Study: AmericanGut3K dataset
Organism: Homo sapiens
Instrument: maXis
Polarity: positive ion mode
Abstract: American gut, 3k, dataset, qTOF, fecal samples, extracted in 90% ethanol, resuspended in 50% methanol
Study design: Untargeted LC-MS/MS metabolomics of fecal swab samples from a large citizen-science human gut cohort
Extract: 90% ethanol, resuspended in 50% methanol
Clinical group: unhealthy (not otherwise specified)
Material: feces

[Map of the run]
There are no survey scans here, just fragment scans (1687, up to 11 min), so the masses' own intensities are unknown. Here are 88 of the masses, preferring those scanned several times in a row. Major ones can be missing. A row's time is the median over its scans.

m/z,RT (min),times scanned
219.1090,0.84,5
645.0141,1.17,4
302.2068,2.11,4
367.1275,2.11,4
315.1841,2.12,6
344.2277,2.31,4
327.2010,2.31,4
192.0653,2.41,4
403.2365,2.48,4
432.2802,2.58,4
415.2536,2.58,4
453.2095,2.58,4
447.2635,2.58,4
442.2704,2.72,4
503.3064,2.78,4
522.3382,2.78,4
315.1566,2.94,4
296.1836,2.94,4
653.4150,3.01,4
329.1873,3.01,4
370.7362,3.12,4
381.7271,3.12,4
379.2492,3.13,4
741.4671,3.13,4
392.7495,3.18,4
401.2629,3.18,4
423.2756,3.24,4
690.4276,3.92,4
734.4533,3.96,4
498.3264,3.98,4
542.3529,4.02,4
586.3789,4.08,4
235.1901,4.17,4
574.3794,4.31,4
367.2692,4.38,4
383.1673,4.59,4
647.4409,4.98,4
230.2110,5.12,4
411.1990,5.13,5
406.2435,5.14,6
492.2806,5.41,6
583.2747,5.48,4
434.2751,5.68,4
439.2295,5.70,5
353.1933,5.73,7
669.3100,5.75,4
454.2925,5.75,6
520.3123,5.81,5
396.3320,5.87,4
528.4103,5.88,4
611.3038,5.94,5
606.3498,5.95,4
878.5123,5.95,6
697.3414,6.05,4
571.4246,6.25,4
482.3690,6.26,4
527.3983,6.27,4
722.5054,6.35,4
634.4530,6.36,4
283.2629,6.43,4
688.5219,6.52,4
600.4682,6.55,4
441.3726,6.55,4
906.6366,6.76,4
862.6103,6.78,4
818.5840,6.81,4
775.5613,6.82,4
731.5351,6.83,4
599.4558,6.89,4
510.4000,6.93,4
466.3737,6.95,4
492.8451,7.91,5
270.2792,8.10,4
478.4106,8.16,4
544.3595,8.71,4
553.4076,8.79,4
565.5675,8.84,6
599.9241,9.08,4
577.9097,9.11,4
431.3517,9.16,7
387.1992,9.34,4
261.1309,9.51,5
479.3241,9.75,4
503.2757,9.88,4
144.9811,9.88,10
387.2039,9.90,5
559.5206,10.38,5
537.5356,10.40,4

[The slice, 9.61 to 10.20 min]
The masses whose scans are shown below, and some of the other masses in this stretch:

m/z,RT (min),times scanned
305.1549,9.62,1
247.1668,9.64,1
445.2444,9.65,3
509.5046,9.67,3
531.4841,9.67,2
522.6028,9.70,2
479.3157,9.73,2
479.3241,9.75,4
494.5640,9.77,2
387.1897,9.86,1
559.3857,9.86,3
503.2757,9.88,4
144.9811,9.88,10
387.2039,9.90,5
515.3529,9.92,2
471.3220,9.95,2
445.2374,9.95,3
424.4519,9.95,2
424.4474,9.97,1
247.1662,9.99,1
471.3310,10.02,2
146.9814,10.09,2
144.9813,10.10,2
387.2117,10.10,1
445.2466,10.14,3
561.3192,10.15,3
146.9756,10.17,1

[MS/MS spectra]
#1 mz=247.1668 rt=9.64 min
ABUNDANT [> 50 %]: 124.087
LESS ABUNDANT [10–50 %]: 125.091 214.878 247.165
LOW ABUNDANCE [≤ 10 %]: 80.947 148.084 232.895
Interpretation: Best ion formula, uncertain: C12H19N6+. A better scan would help confirm this. Confidence 0.90.
Peak formulas, by exact mass:
  247.165 C12H19N6+ precursor
  124.087 C6H10N3+

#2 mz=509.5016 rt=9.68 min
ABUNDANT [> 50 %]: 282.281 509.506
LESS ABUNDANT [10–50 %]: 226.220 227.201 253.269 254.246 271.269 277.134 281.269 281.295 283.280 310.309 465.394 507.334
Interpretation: Best ion formula, uncertain: C32H65N2O2+. A better scan would help confirm this.

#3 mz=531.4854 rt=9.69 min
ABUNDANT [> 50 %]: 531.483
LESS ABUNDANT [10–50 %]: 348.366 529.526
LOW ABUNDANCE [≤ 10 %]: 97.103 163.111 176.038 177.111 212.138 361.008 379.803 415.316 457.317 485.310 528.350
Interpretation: Ion formula C32H64N2NaO2+; adduct and structure open. This ion alone may not settle the call.

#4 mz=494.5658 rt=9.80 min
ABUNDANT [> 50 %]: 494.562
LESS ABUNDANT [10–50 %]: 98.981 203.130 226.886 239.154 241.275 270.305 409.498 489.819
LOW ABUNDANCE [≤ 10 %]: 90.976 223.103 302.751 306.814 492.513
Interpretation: Best ion formula, uncertain: C34H72N+.

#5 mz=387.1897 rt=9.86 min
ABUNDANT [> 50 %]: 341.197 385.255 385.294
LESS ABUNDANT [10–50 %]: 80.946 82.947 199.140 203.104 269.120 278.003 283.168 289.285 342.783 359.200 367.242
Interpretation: Best ion formula, uncertain: C21H27N2O5+. A better scan would help confirm this.

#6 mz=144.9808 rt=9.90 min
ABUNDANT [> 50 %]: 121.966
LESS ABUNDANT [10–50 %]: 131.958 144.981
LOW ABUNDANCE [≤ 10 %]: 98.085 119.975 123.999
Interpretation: Best ion formula, uncertain: C2H7ClO3P+. A better scan would help confirm this. Some main peaks are unassigned, so the spectrum may be mixed.

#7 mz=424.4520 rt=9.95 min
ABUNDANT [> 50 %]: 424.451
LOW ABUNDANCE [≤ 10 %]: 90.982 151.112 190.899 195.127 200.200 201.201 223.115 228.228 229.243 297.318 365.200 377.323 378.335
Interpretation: Best ion formula, uncertain: C28H58NO+. A better scan would help confirm this.

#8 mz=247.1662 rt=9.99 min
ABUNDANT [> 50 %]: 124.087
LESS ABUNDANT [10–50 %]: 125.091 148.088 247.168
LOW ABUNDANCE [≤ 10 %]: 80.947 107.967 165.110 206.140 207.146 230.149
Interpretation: Ion formula C12H19N6+; adduct and structure open. A better scan would help confirm this. Confidence 0.92.
Peak formulas, by exact mass:
  247.168 C12H19N6+ precursor
  124.087 C6H10N3+

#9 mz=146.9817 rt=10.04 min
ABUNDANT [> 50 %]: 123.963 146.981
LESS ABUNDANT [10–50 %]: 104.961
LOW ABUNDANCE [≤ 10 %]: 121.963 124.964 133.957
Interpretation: Likely inorganic or metal-containing ion. Confidence 0.80.

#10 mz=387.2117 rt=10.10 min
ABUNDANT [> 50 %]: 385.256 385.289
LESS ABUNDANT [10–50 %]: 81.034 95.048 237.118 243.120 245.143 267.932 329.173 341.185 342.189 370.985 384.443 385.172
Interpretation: Precursor loses CH3NO to 342.189. By mass alone: 81.034 C5H5O+.

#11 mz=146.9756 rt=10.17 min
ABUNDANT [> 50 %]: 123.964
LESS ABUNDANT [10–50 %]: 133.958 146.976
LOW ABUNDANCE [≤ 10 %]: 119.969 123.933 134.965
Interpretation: Likely inorganic or metal-containing ion. Confidence 0.80.

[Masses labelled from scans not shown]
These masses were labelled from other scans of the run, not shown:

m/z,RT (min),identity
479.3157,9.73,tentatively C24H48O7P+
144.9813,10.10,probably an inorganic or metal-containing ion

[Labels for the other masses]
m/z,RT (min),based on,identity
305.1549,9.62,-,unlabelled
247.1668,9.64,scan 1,tentatively C12H19N6+
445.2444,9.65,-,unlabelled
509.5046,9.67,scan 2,tentatively C32H65N2O2+
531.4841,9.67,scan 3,probably C32H64N2NaO2+
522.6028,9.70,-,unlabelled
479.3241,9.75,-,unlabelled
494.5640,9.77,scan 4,tentatively C34H72N+
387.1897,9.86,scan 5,tentatively C21H27N2O5+
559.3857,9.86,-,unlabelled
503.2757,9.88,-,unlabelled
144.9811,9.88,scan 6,tentatively C2H7ClO3P+ (the spectrum may be mixed)
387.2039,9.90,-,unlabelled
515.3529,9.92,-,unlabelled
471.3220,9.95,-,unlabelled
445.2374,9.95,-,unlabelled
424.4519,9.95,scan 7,tentatively C28H58NO+
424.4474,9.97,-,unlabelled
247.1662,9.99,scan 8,probably C12H19N6+
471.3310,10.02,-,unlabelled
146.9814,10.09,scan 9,probably an inorganic or metal-containing ion
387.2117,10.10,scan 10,unlabelled
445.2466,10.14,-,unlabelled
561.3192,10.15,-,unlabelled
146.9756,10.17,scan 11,probably an inorganic or metal-containing ion